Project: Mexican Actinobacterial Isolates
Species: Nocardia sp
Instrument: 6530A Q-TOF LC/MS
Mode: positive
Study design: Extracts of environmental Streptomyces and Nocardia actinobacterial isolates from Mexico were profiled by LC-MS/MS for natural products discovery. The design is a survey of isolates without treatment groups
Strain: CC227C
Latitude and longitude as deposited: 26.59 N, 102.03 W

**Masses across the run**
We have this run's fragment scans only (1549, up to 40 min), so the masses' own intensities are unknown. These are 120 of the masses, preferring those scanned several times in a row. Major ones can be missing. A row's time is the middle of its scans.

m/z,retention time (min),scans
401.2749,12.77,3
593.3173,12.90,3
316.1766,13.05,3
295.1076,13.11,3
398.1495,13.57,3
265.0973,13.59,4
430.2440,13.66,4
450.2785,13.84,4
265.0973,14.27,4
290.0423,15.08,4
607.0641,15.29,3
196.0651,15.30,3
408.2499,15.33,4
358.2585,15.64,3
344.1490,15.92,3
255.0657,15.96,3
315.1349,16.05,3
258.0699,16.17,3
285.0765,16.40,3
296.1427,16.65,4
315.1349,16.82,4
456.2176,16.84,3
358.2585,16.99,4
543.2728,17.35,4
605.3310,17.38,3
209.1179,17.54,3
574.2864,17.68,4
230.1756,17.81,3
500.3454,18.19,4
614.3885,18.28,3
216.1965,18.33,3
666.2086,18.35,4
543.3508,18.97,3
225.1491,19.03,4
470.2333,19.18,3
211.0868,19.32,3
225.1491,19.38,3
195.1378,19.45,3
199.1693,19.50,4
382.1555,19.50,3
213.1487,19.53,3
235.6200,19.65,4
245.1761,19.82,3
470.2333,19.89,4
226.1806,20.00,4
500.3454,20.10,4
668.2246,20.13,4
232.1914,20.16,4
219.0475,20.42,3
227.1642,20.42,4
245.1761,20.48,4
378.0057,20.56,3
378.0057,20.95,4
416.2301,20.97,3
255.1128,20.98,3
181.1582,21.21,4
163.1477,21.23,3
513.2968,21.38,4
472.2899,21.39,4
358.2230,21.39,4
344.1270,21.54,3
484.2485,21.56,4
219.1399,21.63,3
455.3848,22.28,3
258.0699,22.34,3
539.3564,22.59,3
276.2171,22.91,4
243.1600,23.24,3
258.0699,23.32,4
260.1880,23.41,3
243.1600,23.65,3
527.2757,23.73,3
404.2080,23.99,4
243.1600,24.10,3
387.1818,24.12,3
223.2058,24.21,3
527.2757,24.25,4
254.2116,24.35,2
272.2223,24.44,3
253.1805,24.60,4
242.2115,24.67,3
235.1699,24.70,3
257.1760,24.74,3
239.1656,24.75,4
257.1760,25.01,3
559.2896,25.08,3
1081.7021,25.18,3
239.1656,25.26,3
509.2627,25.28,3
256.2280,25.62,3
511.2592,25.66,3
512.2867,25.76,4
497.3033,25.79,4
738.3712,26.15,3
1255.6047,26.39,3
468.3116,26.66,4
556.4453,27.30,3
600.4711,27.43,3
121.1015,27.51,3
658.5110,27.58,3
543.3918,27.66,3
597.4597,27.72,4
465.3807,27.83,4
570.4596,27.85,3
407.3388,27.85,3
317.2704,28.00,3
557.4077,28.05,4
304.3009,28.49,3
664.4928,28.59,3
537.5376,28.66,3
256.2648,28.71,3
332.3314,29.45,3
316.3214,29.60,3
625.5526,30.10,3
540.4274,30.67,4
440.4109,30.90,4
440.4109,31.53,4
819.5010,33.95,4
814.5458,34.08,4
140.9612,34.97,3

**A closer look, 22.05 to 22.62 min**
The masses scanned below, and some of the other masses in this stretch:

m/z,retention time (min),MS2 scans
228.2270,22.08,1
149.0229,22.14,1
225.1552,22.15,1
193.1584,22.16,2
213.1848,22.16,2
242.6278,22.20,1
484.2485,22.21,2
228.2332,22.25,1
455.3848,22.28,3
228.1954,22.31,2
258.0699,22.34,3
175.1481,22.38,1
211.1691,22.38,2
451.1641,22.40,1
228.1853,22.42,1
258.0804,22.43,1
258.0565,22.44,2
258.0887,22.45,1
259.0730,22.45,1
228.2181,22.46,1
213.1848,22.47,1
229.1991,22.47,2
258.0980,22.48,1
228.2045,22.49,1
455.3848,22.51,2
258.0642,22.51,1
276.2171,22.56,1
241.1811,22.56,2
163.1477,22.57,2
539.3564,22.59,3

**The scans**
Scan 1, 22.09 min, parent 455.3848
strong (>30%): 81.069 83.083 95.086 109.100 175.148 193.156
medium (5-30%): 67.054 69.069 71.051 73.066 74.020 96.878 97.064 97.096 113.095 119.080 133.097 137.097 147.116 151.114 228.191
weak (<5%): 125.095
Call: Candidate ion formulas, none certain: C26H51N2O4+ 0.58; C31H51O2+ 0.18. Top candidate: [M+H]+ of C26H50N2O4. Assuming C26H51N2O4+: assigned product ions: 175.148 C13H19+, 147.116 C11H15+, 137.097 C9H13O+, 133.097 C5H13N2O2+, 125.095 C8H13O+, 119.080 C4H11N2O2+, 113.095 C7H13O+, 109.100 C8H13+, 97.064 C6H9O+, 95.086 C7H11+, 81.069 C6H9+, 73.066 C4H9O+, 69.069 C5H9+, 67.054 C5H7+.

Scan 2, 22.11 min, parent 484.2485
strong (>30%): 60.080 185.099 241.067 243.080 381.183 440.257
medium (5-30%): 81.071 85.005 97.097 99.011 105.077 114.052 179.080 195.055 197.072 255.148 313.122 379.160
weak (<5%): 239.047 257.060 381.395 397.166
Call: Neutral losses: CO2 to 440.257. By mass alone: 81.071 C6H9+, 60.080 C3H10N+.

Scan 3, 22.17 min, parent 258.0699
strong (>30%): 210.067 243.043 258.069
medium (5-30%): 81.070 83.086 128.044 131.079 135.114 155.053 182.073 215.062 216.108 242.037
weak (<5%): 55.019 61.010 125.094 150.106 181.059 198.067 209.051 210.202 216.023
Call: Ion C13H12N3OS+, likely [M+H]+ of C13H11N3OS; structure open. This scan alone may not settle the call.
Peak assignments: 258.069 C13H12N3OS+ (precursor); 242.037 C12H8N3OS+ loss of CH4; 216.023 C10H6N3OS+ loss of C3H6; 215.062 C12H11N2S+ loss of HNCO; 210.067 C12H8N3O+ loss of CH4S; 61.010 C2H5S+; 55.019 C3H3O+

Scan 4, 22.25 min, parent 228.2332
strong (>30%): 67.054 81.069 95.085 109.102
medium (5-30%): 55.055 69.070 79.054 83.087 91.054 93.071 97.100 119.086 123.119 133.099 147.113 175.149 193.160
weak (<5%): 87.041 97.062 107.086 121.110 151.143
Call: The ion is C14H30NO+.
Peak assignments: 109.102 C8H13+; 107.086 C8H11+; 97.100 C7H13+; 95.085 C7H11+; 93.071 C7H9+; 83.087 C6H11+; 81.069 C6H9+; 79.054 C6H7+; 69.070 C5H9+; 67.054 C5H7+; 55.055 C4H7+

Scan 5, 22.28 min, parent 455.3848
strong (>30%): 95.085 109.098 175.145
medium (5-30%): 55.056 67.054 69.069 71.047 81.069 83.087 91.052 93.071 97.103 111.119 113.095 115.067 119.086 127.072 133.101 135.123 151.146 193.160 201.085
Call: By mass alone: 93.071 C7H9+, 83.087 C6H11+, 69.069 C5H9+, 55.056 C4H7+.

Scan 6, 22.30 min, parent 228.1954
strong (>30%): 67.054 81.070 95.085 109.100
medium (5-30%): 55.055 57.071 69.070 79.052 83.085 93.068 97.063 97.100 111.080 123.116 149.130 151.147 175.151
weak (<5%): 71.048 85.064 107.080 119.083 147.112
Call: The ion is C13H26NO2+. This scan alone may not settle the call.
Peak assignments: 151.147 C11H19+ loss of C2H7NO2; 149.130 C11H17+; 123.116 C9H15+; 111.080 C7H11O+; 109.100 C8H13+; 97.100 C7H13+; 97.063 C6H9O+; 95.085 C7H11+; 93.068 C7H9+; 83.085 C6H11+; 81.070 C6H9+; 69.070 C5H9+; 67.054 C5H7+; 57.071 C4H9+; 55.055 C4H7+

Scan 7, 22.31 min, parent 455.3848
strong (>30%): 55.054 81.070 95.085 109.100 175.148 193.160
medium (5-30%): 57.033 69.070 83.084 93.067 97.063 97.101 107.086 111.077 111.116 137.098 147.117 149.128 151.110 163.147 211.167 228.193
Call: Candidate ion formulas, none certain: C26H51N2O4+ 0.64. Top candidate: [M+H]+ of C26H50N2O4. Assuming C26H51N2O4+: assigned product ions: 228.193 C13H26NO2+, 211.167 C13H23O2+, 193.160 C13H21O+, 175.148 C13H19+, 163.147 C12H19+, 151.110 C10H15O+, 149.128 C6H17N2O2+, 147.117 C11H15+, 111.116 C8H15+, 109.100 C8H13+, 107.086 C8H11+, 97.101 C7H13+, 97.063 C6H9O+, 95.085 C7H11+, 93.067 C2H9N2O2+, 83.084 C6H11+, 81.070 C6H9+, 69.070 C5H9+, 57.033 C3H5O+, 55.054 C4H7+.

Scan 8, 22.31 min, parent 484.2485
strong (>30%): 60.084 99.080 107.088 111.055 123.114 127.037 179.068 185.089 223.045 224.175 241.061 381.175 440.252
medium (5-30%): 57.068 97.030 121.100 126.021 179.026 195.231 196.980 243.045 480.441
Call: By mass alone: 97.030 C5H5O2+, 57.068 C4H9+.

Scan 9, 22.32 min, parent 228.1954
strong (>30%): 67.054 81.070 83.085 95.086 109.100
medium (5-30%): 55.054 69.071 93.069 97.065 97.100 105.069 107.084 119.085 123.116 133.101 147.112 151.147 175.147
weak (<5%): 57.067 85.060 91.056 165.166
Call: The ion is C13H26NO2+. This scan alone may not settle the call.
Peak assignments: 175.147 C13H19+ loss of 2 H2O + NH3; 151.147 C11H19+ loss of C2H7NO2; 133.101 C10H13+; 123.116 C9H15+; 119.085 C9H11+; 109.100 C8H13+; 107.084 C8H11+; 105.069 C8H9+; 97.100 C7H13+; 97.065 C6H9O+; 95.086 C7H11+; 93.069 C7H9+; 83.085 C6H11+; 81.070 C6H9+; 69.071 C5H9+; 67.054 C5H7+; 55.054 C4H7+

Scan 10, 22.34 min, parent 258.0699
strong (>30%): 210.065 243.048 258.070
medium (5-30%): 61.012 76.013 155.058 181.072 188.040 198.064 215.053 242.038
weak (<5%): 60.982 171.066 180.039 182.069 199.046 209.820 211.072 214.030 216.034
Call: Ion C13H12N3OS+, likely [M+H]+ of C13H11N3OS; structure open.
Peak assignments: 258.070 C13H12N3OS+ (precursor); 242.038 C12H8N3OS+ loss of CH4; 210.065 C12H8N3O+ loss of CH4S; 198.064 C11H8N3O+ loss of C2H4S; 182.069 C11H8N3+ loss of C2H4OS; 155.058 C10H7N2+; 61.012 C2H5S+

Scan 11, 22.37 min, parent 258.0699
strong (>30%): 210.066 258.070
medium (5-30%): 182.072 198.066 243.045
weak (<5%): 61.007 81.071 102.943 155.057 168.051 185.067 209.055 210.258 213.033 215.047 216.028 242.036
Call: Ion C13H12N3OS+, likely [M+H]+ of C13H11N3OS; structure open.
Peak assignments: 258.070 C13H12N3OS+ (precursor); 242.036 C12H8N3OS+ loss of CH4; 210.066 C12H8N3O+ loss of CH4S; 198.066 C11H8N3O+ loss of C2H4S; 182.072 C11H8N3+ loss of C2H4OS

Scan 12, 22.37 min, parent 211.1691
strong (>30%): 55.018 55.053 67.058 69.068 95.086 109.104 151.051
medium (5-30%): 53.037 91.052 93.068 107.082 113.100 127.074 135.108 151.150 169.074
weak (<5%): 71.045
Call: Ion C13H23O2+, likely [M+H]+ of C13H22O2; structure open.
Peak assignments: 127.074 C7H11O2+ loss of C6H12; 95.086 C7H11+; 69.068 C5H9+; 55.053 C4H7+; 55.018 C3H3O+; 53.037 C4H5+

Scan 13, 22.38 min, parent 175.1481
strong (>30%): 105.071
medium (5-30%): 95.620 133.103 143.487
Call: Ion formula probably C13H19+. Possibly formed in the source.
Peak assignments: 105.071 C8H9+ loss of C5H10

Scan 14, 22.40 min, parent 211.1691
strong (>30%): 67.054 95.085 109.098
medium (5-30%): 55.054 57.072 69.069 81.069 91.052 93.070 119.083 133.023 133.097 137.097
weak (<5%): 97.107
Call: Ion C13H23O2+, likely [M+H]+ of C13H22O2; structure open.
Peak assignments: 137.097 C9H13O+ loss of C4H10O; 95.085 C7H11+; 93.070 C7H9+; 91.052 C7H7+; 81.069 C6H9+; 69.069 C5H9+; 67.054 C5H7+; 55.054 C4H7+

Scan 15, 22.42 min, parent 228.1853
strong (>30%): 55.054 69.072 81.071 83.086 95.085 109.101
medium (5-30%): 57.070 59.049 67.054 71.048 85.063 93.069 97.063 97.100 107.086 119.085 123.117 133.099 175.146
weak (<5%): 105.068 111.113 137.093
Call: Unassigned.

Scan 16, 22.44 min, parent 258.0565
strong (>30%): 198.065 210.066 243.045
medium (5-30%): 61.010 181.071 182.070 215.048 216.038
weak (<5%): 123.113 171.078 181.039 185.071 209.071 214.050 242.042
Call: Candidate ion formulas, none certain: C14H12NO2S+ 0.08. Neutral losses: HNCO to 215.048.

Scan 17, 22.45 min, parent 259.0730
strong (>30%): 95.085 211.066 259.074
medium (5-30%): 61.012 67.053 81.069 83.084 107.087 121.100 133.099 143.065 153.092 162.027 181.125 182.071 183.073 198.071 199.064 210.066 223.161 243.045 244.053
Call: Ion formula probably C13H12N3OS+. What was isolated is the M+1 isotope of that ion.

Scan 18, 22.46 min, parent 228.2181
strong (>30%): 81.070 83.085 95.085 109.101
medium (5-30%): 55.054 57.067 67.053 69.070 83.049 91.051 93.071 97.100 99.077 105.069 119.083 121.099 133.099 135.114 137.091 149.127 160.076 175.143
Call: Unknown.

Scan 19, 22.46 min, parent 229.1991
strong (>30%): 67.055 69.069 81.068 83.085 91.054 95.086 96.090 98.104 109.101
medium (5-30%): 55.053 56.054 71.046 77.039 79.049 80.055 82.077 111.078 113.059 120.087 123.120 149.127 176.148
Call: The ion is C13H26NO2+. What was isolated is the M+1 isotope of that ion.

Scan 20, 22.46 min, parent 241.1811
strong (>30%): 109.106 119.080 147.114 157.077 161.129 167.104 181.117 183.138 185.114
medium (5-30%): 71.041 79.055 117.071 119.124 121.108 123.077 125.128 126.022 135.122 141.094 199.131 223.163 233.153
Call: Ion formula probably C14H25O3+. This scan alone may not settle the call. Some main peaks are unassigned, so the spectrum may be mixed.

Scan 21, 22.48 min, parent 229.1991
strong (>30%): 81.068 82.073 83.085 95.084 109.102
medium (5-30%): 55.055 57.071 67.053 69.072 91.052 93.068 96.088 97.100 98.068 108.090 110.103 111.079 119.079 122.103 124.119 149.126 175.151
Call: The ion is C13H26NO2+. What was isolated is the M+1 isotope of that ion.

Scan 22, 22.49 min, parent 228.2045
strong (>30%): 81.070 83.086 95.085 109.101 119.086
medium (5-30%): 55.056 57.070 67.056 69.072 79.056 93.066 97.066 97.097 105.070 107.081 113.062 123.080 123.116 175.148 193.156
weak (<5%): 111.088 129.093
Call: No annotation.

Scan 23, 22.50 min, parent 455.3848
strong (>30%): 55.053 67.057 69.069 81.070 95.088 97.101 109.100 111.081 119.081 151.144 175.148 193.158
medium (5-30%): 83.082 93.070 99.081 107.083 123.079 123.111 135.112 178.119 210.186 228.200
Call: By mass alone: 97.101 C7H13+, 69.069 C5H9+, 55.053 C4H7+.

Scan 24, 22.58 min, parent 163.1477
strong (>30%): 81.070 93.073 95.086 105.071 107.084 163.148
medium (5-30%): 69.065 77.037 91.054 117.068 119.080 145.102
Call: The ion is C12H19+.
Peak assignments: 163.148 C12H19+ (precursor); 107.084 C8H11+ loss of C4H8; 105.071 C8H9+ loss of C4H10; 95.086 C7H11+ loss of C5H8; 91.054 C7H7+ loss of C5H12; 81.070 C6H9+ loss of C6H10; 77.037 C6H5+ loss of C6H14

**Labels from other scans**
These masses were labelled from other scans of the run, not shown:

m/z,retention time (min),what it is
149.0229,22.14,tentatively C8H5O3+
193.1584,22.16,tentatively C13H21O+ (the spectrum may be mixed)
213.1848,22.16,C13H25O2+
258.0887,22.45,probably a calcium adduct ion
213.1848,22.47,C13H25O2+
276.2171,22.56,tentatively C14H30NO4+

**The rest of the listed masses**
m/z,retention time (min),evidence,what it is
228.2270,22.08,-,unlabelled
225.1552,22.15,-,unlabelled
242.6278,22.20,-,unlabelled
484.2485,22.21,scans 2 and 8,unlabelled
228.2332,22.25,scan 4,C14H30NO+
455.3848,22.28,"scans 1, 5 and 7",unlabelled
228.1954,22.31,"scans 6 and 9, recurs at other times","probably C13H26NO2+ (perhaps background, or a peak's tail)"
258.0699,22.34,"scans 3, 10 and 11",probably C13H11N3OS [M+H]+
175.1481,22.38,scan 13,tentatively C13H19+
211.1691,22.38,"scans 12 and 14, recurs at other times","probably C13H22O2 [M+H]+ (perhaps background, or a peak's tail)"
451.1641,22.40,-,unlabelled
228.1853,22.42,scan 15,unlabelled
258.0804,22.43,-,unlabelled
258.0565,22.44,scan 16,unlabelled
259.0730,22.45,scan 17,perhaps an isotope peak of C13H12N3OS+
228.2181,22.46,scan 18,unlabelled
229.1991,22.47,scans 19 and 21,perhaps an isotope peak of C13H26NO2+
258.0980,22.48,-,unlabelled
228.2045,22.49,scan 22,unlabelled
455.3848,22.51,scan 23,unlabelled
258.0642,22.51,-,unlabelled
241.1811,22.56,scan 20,tentatively C14H25O3+ (the spectrum may be mixed)
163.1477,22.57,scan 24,C12H19+
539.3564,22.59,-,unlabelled